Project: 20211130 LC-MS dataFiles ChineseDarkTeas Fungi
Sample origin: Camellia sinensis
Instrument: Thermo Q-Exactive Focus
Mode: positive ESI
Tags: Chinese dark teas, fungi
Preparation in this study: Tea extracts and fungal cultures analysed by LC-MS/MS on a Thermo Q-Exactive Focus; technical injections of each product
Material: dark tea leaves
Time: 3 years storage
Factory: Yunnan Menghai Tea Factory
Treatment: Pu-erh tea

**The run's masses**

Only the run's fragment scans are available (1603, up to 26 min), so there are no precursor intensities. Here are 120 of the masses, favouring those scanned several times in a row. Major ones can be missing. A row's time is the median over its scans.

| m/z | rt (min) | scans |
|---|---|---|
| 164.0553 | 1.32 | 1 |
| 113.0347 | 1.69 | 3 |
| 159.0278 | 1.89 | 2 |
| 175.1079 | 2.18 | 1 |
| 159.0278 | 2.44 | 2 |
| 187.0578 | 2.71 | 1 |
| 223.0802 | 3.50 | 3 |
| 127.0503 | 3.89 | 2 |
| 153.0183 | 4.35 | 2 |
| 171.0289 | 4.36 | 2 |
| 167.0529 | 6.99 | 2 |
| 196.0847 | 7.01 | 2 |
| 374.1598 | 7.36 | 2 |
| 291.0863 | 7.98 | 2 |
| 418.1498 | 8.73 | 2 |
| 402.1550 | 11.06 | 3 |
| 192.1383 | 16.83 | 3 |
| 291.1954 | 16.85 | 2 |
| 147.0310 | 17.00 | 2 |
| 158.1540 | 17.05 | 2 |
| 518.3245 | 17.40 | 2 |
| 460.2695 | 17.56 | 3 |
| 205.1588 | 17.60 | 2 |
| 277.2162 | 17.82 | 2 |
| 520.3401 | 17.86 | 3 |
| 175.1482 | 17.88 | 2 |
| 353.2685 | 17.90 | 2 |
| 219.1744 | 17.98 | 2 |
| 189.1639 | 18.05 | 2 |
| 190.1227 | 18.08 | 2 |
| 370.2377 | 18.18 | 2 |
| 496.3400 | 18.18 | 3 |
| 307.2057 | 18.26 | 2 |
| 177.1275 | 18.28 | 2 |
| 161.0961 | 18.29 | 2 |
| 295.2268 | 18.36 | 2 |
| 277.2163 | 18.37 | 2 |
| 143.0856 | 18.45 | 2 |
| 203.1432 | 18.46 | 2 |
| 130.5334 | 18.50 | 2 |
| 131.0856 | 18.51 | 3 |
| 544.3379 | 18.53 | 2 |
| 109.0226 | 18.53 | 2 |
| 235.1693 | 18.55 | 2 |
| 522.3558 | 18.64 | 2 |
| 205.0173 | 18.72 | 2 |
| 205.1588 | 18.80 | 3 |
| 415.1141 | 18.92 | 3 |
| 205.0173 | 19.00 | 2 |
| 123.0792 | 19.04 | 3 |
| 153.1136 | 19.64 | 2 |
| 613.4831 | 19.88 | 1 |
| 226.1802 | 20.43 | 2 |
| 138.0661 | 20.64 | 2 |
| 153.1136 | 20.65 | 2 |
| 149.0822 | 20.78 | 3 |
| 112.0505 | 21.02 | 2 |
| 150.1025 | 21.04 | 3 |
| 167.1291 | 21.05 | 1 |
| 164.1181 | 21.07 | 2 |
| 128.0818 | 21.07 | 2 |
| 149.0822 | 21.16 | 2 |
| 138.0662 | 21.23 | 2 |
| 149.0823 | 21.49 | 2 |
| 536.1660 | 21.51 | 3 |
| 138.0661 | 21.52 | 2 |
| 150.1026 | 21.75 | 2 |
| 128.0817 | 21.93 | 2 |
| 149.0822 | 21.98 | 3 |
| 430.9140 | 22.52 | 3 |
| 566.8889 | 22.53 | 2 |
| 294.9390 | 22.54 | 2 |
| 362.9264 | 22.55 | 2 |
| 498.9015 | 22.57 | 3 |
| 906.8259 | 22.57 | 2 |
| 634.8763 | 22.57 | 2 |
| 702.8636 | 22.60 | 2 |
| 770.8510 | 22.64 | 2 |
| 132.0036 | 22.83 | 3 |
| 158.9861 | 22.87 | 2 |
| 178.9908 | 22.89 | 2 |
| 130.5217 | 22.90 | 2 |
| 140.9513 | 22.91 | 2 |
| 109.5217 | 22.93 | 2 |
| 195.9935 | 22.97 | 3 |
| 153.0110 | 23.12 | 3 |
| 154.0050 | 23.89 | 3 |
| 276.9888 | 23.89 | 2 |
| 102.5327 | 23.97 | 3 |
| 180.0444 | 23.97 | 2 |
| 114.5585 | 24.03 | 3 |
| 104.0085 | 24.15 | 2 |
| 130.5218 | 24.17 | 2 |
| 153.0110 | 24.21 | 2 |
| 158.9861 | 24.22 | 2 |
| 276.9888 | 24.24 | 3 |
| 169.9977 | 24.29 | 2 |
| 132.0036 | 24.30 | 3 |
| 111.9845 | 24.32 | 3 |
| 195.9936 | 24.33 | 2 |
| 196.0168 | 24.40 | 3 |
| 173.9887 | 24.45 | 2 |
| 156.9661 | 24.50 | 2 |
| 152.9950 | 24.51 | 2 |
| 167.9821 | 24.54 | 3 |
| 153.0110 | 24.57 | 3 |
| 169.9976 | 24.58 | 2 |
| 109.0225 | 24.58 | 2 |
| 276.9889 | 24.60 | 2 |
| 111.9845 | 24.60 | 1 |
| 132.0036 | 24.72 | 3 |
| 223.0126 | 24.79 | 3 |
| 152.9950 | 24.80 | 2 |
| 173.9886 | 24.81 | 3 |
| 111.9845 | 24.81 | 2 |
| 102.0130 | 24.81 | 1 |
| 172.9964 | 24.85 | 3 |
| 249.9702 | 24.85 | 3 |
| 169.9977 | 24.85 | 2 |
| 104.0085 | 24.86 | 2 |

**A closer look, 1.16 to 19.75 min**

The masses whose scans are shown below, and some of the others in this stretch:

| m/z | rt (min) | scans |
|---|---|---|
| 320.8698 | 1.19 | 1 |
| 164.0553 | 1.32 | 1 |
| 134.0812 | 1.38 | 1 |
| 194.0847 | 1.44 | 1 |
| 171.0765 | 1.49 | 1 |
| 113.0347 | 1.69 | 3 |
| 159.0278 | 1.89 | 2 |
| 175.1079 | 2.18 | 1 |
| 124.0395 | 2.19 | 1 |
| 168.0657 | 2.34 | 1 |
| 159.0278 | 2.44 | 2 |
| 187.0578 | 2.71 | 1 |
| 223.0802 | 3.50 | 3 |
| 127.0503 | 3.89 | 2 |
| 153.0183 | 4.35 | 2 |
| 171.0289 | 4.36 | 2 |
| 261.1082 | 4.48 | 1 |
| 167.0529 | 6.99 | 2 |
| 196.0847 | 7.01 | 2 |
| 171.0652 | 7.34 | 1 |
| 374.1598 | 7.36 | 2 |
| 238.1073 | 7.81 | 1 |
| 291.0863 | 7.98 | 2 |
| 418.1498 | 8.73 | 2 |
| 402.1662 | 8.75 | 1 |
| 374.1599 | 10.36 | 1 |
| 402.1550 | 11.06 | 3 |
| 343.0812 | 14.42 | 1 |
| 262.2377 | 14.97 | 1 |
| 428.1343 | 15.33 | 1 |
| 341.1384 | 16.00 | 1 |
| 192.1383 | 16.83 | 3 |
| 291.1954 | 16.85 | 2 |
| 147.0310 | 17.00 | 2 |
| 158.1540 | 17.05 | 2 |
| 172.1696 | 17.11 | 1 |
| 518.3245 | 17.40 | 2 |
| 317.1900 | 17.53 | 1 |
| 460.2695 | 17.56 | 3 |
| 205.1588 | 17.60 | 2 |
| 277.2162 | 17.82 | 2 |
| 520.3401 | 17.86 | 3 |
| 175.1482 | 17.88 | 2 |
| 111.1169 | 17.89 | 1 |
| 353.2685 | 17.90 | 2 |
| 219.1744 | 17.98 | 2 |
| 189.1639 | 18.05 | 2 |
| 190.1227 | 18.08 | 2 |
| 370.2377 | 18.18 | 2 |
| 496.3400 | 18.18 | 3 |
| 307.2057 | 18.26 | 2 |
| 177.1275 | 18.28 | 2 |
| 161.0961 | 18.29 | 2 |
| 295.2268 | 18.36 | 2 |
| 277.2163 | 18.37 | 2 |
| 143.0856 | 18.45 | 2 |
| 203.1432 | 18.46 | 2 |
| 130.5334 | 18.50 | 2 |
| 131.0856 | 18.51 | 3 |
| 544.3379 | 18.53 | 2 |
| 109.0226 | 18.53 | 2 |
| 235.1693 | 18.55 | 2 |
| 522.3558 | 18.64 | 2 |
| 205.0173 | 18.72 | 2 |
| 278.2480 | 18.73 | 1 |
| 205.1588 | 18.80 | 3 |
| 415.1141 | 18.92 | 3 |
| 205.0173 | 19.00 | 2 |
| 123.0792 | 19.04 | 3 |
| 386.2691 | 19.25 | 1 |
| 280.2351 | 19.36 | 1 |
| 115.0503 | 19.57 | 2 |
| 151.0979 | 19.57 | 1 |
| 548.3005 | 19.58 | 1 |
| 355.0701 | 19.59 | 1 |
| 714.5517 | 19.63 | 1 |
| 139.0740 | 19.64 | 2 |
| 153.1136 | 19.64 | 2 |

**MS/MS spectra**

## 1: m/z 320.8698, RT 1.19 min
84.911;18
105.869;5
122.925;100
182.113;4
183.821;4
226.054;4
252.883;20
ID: Likely inorganic or metal-containing ion. Estimated probability 0.65.

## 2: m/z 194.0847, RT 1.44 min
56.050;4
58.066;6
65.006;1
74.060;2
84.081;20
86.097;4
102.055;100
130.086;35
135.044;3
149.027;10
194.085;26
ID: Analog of Methionine sulfoxide (CS(=O)CCC(N)C(=O)O); mass difference +28.0313, +C2H4. Formula C7H15NO3S, [M+H]+. Treat the relationship as a lead only.
Assigned peaks:
- 56.050: C3H6N+
- 58.066: C3H8N+
- 65.006: CH5OS+
- 74.060: C3H8NO+
- 84.081: C5H10N+
- 86.097: C5H12N+
- 102.055: C4H8NO2+ loss of C3H8OS
- 130.086: C6H12NO2+ loss of CH4OS
- 149.027: C5H9O3S+ loss of C2H7N
- 194.085: C7H16NO3S+ (precursor)

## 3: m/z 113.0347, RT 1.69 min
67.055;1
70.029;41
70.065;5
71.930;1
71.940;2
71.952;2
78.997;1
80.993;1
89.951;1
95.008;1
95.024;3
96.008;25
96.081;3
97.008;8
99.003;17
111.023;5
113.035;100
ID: Uracil, C4H4N2O2, [M+H]+, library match (level 2). SMILES O=c1cc[nH]c(=O)[nH]1. Compound class: Diazines.
Assigned peaks:
- 70.029: C3H4NO+ loss of HNCO
- 95.024: C4H3N2O+ loss of H2O
- 96.008: C4H2NO2+ loss of NH3
- 113.035: C4H5N2O2+ (precursor)

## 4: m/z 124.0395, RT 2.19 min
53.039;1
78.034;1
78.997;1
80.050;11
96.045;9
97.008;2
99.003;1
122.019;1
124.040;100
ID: Ion formula C6H6NO2+; adduct and structure open. Estimated probability 1.00.
Assigned peaks:
- 53.039: C4H5+ loss of C2HNO2
- 78.034: C5H4N+ loss of CH2O2
- 80.050: C5H6N+ loss of CO2
- 96.045: C5H6NO+ loss of CO
- 124.040: C6H6NO2+ (precursor)

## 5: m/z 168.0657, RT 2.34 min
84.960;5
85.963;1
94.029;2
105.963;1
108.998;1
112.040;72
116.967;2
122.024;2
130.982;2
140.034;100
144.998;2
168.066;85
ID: Ion C8H10NO3+, likely [M+H]+ of C8H9NO3; structure open. Estimated probability 0.93. Class: Pyridines and derivatives.
Assigned peaks:
- 112.040: C5H6NO2+ loss of C3H4O
- 140.034: C6H6NO3+ loss of C2H4
- 168.066: C8H10NO3+ (precursor)

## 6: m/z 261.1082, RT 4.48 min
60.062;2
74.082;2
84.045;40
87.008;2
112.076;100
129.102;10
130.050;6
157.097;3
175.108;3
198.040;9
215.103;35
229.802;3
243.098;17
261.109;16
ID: Ion C10H17N2O6+, likely [M+H]+ of C10H16N2O6; structure open. Estimated probability 0.96. Class: Carboxylic acids and derivatives.
Assigned peaks:
- 84.045: C4H6NO+
- 112.076: C6H10NO+
- 129.102: C6H13N2O+
- 130.050: C5H8NO3+
- 198.040: C8H8NO5+
- 215.103: C9H15N2O4+ loss of CH2O2
- 243.098: C10H15N2O5+ loss of H2O
- 261.109: C10H17N2O6+ (precursor)

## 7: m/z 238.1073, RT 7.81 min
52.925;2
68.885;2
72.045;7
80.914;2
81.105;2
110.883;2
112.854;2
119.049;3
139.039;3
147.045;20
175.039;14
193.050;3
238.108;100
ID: Ion formula C12H16NO4+; adduct and structure open. Estimated probability 0.99.
Assigned peaks:
- 72.045: C3H6NO+
- 119.049: C8H7O+
- 139.039: C7H7O3+ loss of C5H9NO
- 147.045: C9H7O2+ loss of C3H9NO2
- 175.039: C10H7O3+
- 193.050: C10H9O4+ loss of C2H7N
- 238.108: C12H16NO4+ (precursor)

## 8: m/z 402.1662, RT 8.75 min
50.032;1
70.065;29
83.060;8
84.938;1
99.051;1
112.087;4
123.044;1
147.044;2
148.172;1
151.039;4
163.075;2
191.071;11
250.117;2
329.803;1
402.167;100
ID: C20H24N3O6+ fits the precursor's mass; [M+H]+ of C20H23N3O6. Structure not assigned.
Assigned peaks:
- 70.065: C4H8N+
- 83.060: C4H7N2+
- 112.087: C5H10N3+
- 123.044: C7H7O2+
- 147.044: C9H7O2+
- 151.039: C8H7O3+
- 163.075: C10H11O2+
- 191.071: C11H11O3+
- 402.167: C20H24N3O6+ (precursor)

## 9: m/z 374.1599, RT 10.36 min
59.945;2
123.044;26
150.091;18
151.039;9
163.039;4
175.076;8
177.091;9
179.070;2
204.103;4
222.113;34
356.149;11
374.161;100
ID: Ion C20H24NO6+, likely [M+H]+ of C20H23NO6; structure open. Estimated probability 0.96. Class: Flavonoids.
Chance of each structure for C20H23NO6 [M+H]+:
- 0.08 Oc1ccc(C2Oc3cc(O)c(C4CCCCN4)c(O)c3CC2O)cc1O (in silico)
- 0.04 Oc1ccc(C2Oc3c(c(O)cc(O)c3C3CCCCN3)CC2O)cc1O (in silico)
- 0.88 something else
Assigned peaks:
- 123.044: C7H7O2+
- 150.091: C9H12NO+
- 151.039: C8H7O3+
- 163.039: C9H7O3+
- 175.076: C11H11O2+
- 177.091: C11H13O2+
- 179.070: C10H11O3+
- 204.103: C12H14NO2+
- 222.113: C12H16NO3+
- 356.149: C20H22NO5+ loss of H2O
- 374.161: C20H24NO6+ (precursor)

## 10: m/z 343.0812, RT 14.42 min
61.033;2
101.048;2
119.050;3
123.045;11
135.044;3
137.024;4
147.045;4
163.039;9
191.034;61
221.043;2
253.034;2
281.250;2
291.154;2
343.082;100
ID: Ion C18H15O7+, likely [M+H]+ of C18H14O7; structure open. Estimated probability 0.99. Class: Flavonoids.
Chance of each structure for C18H14O7 [M+H]+:
- 0.14 O=c1ccc2c(O)cc3c(c2o1)CC(O)C(c1ccc(O)c(O)c1)O3
- 0.10 Phyllocoumarin, O=c1ccc2c3c(c(O)cc2o1)CC(O)C(c1ccc(O)c(O)c1)O3
- 0.76 something else
Assigned peaks:
- 119.050: C8H7O+
- 123.045: C7H7O2+
- 135.044: C8H7O2+
- 137.024: C7H5O3+
- 147.045: C9H7O2+
- 163.039: C9H7O3+
- 191.034: C10H7O4+
- 343.082: C18H15O7+ (precursor)

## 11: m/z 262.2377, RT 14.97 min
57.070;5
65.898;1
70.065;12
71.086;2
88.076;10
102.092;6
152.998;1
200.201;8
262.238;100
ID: Ion formula C14H32NO3+; adduct and structure open. Estimated probability 1.00.
Assigned peaks:
- 57.070: C4H9+
- 70.065: C4H8N+
- 71.086: C5H11+
- 88.076: C4H10NO+
- 102.092: C5H12NO+
- 200.201: C12H26NO+ loss of C2H6O2
- 262.238: C14H32NO3+ (precursor)

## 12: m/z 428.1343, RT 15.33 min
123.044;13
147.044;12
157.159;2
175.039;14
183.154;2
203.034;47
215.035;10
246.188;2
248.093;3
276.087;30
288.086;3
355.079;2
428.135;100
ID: Ion formula C22H22NO8+; adduct and structure open. Estimated probability 0.98.
Assigned peaks:
- 123.044: C7H7O2+
- 147.044: C9H7O2+
- 175.039: C10H7O3+
- 203.034: C11H7O4+
- 215.035: C12H7O4+
- 248.093: C13H14NO4+
- 276.087: C14H14NO5+
- 428.135: C22H22NO8+ (precursor)

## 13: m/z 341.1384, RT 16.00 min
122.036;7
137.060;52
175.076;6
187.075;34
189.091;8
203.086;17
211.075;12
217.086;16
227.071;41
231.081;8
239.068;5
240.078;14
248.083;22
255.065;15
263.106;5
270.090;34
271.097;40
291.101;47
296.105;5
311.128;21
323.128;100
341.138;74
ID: Ion formula C20H21O5+; adduct and structure open. Estimated probability 1.00.
Assigned peaks:
- 137.060: C8H9O2+
- 175.076: C11H11O2+
- 187.075: C12H11O2+
- 189.091: C12H13O2+
- 203.086: C16H11+
- 217.086: C13H13O3+
- 227.071: C14H11O3+
- 231.081: C17H11O+
- 240.078: C15H12O3+•
- 248.083: C17H12O2+•
- 255.065: C15H11O4+ loss of C5H10O
- 263.106: C18H15O2+ loss of C2H6O3
- 271.097: C16H15O4+ loss of C4H6O
- 291.101: C19H15O3+
- 311.128: C19H19O4+ loss of CH2O
- 323.128: C20H19O4+ loss of H2O
- 341.138: C20H21O5+ (precursor)

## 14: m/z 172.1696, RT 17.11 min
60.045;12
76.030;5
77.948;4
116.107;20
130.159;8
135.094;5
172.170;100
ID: Ion C10H22NO+, likely [M+H]+ of C10H21NO; structure open. Estimated probability 0.93.
Chance of each structure for C10H21NO [M+H]+:
- 0.12 N,N-Dibutylacetamide, CCCCN(CCCC)C(C)=O
- 0.88 something else
Assigned peaks:
- 60.045: C2H6NO+
- 116.107: C6H14NO+ loss of C4H8
- 130.159: C8H20N+ loss of C2H2O
- 172.170: C10H22NO+ (precursor)

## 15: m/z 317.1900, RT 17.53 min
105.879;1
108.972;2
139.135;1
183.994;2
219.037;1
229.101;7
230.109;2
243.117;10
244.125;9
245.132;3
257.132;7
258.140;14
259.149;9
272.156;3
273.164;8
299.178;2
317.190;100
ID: Ion formula C23H25O+; adduct and structure open. Estimated probability 0.95.
Assigned peaks:
- 229.101: C18H13+ loss of C5H12O
- 230.109: C18H14+•
- 243.117: C19H15+ loss of C4H10O
- 244.125: C19H16+•
- 257.132: C20H17+ loss of C3H8O
- 258.140: C20H18+•
- 259.149: C20H19+ loss of C3H6O
- 272.156: C21H20+•
- 273.164: C21H21+ loss of C2H4O
- 317.190: C23H25O+ (precursor)

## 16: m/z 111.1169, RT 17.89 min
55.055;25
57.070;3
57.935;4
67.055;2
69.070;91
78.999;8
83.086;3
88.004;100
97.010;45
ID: Ion formula C8H15+; adduct and structure open. Much of the strong signal is not assigned to this ion.

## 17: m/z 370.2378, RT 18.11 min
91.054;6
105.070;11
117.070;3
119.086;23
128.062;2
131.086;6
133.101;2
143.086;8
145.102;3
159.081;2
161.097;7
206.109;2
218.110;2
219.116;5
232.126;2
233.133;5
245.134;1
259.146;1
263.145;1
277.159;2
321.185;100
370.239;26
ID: Ion formula C23H32NO3+; adduct and structure open. Estimated probability 0.92.
Assigned peaks:
- 91.054: C7H7+
- 105.070: C8H9+
- 119.086: C9H11+
- 131.086: C10H11+
- 143.086: C11H11+
- 161.097: C11H13O+
- 321.185: C22H25O2+
- 370.239: C23H32NO3+ (precursor)

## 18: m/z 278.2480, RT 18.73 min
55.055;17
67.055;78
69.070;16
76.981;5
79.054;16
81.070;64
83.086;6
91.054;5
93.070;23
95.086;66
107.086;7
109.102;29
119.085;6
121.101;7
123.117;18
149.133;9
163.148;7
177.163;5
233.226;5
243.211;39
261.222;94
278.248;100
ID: Ion formula C18H32NO+; adduct and structure open. Estimated probability 0.98.
Assigned peaks:
- 55.055: C4H7+
- 67.055: C5H7+
- 69.070: C5H9+
- 79.054: C6H7+
- 81.070: C6H9+
- 83.086: C6H11+
- 91.054: C7H7+
- 93.070: C7H9+
- 95.086: C7H11+
- 107.086: C8H11+
- 109.102: C8H13+
- 119.085: C9H11+
- 121.101: C9H13+
- 123.117: C9H15+
- 149.133: C11H17+
- 163.148: C12H19+
- 233.226: C17H29+ loss of CH3NO
- 243.211: C18H27+ loss of H2O + NH3
- 261.222: C18H29O+ loss of NH3
- 278.248: C18H32NO+ (precursor)

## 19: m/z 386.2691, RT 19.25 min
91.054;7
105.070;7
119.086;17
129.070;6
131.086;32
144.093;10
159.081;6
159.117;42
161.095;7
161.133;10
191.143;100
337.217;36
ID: Ion C24H36NO3+, likely [M+NH4]+ of C24H32O3; structure open. Estimated probability 0.95.
Assigned peaks:
- 91.054: C7H7+
- 105.070: C8H9+
- 119.086: C9H11+
- 129.070: C10H9+
- 131.086: C10H11+
- 144.093: C11H12+•
- 159.081: C11H11O+
- 159.117: C12H15+
- 161.133: C12H17+
- 191.143: C13H19O+
- 337.217: C23H29O2+

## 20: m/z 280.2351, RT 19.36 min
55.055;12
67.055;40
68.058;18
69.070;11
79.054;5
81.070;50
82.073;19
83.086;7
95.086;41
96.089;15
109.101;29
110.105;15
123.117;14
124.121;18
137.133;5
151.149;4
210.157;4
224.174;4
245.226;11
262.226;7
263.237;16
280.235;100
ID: Ion formula C18H31O2+; adduct and structure open. Estimated probability 0.97. Class: Fatty Acyls. What was isolated is the M+1 isotope of that ion.

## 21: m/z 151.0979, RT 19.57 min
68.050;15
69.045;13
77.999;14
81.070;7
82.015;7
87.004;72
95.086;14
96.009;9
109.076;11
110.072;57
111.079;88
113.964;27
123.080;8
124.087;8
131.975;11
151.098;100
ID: Ion formula C7H11N4+; adduct and structure open. This scan alone may not settle the call. Estimated probability 0.92.
Assigned peaks:
- 68.050: C4H6N+ loss of C3H5N3
- 69.045: C3H5N2+ loss of C4H6N2
- 109.076: C6H9N2+ loss of CH2N2
- 110.072: C5H8N3+ loss of C2H3N
- 124.087: C6H10N3+ loss of HCN
- 151.098: C7H11N4+ (precursor)

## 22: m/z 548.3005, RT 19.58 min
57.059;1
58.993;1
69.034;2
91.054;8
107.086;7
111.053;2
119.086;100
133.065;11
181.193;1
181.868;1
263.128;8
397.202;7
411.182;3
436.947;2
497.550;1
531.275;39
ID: Ion C33H42NO6+, likely [M+NH4]+ of C33H38O6; structure open. Estimated probability 0.86.
Assigned peaks:
- 91.054: C7H7+
- 107.086: C8H11+
- 119.086: C9H11+
- 133.065: C9H9O+
- 263.128: C15H19O4+
- 397.202: C24H29O5+
- 531.275: C33H39O6+ loss of NH3

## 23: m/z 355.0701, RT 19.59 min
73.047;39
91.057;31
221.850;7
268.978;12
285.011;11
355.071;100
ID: Likely siloxane background ion. This scan alone may not settle the call. Estimated probability 0.93.

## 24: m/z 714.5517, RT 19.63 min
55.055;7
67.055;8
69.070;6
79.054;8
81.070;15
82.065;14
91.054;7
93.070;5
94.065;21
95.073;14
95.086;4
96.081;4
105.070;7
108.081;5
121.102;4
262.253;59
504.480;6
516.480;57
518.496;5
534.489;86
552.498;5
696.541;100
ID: A weak lead: HexCer 34:2;O3, C40H75NO9, [M+H]+. Estimated probability 0.60.
Assigned peaks:
- 55.055: C4H7+
- 67.055: C5H7+
- 69.070: C5H9+
- 79.054: C6H7+
- 81.070: C6H9+
- 82.065: C5H8N+
- 91.054: C7H7+
- 93.070: C7H9+
- 94.065: C6H8N+
- 95.086: C7H11+
- 105.070: C8H9+
- 108.081: C7H10N+
- 121.102: C9H13+
- 262.253: C18H32N+
- 516.480: C34H62NO2+
- 534.489: C34H64NO3+
- 552.498: C34H66NO4+
- 696.541: C40H74NO8+ loss of H2O

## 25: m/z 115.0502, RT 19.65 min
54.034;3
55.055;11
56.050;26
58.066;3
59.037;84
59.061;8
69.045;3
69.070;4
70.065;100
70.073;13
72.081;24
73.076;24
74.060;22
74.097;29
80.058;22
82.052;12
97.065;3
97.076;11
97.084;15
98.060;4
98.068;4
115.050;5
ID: Best ion formula, uncertain: C4H7N2O2+.

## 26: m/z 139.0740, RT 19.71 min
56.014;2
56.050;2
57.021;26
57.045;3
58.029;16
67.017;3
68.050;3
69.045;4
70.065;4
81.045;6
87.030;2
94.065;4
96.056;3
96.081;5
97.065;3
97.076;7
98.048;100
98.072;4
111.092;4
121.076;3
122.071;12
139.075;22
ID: Low-mass fragments fit 122.071 C6H8N3+, 97.076 C5H9N2+, 81.045 C4H5N2+.

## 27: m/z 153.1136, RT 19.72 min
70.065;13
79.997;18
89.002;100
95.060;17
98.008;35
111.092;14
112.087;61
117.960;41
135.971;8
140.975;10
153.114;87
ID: Ion formula C7H13N4+; adduct and structure open. This scan alone may not settle the call.

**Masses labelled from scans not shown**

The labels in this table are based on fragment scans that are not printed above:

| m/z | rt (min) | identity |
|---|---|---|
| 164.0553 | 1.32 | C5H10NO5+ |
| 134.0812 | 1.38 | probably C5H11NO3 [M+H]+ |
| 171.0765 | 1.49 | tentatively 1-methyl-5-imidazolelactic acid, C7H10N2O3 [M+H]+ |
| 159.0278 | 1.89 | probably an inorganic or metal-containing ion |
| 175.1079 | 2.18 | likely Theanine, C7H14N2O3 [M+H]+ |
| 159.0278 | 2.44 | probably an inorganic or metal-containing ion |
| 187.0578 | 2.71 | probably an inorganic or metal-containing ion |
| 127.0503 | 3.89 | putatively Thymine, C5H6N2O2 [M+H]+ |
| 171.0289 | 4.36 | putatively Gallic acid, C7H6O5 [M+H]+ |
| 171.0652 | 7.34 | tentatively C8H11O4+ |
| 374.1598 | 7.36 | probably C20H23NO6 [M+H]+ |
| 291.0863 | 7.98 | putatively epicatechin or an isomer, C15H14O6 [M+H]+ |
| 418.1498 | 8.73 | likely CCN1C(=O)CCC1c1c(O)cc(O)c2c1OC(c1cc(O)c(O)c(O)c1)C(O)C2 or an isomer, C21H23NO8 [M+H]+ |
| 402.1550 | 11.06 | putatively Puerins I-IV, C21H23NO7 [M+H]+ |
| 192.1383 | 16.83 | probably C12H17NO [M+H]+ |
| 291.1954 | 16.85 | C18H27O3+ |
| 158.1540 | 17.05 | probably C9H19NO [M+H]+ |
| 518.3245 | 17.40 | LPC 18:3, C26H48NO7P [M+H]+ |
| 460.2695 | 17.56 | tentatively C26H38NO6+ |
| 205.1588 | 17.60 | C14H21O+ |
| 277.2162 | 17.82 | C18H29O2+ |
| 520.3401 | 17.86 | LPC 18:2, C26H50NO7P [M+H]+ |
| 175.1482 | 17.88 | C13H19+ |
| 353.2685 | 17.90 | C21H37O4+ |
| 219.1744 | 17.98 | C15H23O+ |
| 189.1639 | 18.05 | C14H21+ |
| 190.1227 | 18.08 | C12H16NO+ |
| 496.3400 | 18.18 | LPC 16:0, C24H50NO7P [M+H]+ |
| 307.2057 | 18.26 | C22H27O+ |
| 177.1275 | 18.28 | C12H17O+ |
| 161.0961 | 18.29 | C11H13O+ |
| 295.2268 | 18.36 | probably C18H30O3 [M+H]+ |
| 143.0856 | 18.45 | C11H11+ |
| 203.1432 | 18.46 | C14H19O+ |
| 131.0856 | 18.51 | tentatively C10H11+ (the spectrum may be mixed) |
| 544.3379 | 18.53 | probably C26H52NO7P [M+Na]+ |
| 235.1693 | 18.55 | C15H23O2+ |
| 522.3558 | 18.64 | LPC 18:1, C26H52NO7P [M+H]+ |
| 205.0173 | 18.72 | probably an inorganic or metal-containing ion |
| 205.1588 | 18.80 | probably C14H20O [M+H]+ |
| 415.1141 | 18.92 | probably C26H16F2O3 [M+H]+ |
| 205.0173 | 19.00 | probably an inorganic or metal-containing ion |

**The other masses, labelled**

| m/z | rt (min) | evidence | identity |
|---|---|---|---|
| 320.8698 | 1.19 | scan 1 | probably an inorganic or metal-containing ion |
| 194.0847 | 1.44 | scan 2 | probably C7H15NO3S [M+H]+ |
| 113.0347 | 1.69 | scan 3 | putatively Uracil, C4H4N2O2 [M+H]+ |
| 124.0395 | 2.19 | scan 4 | C6H6NO2+ |
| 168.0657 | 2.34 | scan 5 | probably C8H9NO3 [M+H]+ |
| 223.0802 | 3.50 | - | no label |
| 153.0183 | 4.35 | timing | probably [M+H-H2O]+ of the molecule that gives 171.0289 (putatively Gallic acid) |
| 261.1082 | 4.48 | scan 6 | probably C10H16N2O6 [M+H]+ |
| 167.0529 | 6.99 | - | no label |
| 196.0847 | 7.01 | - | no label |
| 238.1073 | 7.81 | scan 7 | C12H16NO4+ |
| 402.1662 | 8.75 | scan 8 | probably C20H23N3O6 [M+H]+ |
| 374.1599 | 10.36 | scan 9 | probably C20H23NO6 [M+H]+ |
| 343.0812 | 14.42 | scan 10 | probably C18H14O7 [M+H]+ |
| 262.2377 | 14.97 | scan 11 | C14H32NO3+ |
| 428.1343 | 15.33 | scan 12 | C22H22NO8+ |
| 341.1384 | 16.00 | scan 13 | C20H21O5+ |
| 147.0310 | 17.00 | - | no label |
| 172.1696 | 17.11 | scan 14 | probably C10H21NO [M+H]+ |
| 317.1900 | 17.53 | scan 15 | C23H25O+ |
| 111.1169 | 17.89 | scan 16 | probably C8H15+ (the spectrum may be mixed) |
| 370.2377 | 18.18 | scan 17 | C23H32NO3+ |
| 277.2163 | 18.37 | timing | probably [M+H-H2O]+ of the molecule that gives 295.2268 (C18H30O3) |
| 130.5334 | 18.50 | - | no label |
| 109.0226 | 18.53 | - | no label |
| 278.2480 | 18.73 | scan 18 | C18H32NO+ |
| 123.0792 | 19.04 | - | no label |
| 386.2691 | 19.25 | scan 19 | probably C24H32O3 [M+NH4]+ |
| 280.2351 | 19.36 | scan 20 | perhaps an isotope peak of C18H31O2+ |
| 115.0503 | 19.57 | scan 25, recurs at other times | tentatively C4H7N2O2+ (perhaps background, or a peak's tail) |
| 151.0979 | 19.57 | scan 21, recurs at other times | probably C7H11N4+ (perhaps background, or a peak's tail) |
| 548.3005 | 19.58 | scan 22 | probably C33H38O6 [M+NH4]+ |
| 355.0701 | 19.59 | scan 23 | probably a siloxane background ion |
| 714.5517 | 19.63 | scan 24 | tentatively HexCer 34:2;O3, C40H75NO9 [M+H]+ |
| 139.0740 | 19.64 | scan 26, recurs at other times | no label (perhaps background, or a peak's tail) |
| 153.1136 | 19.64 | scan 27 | probably C7H13N4+ |

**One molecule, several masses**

- At 4.36 min, 2 masses probably come from one molecule, putatively Gallic acid (C7H6O5): 171.0289 [M+H]+ and 153.0183 [M+H-H2O]+.
- At 18.36 min, 2 masses probably come from one molecule, C18H30O3: 295.2268 [M+H]+ and 277.2163 [M+H-H2O]+.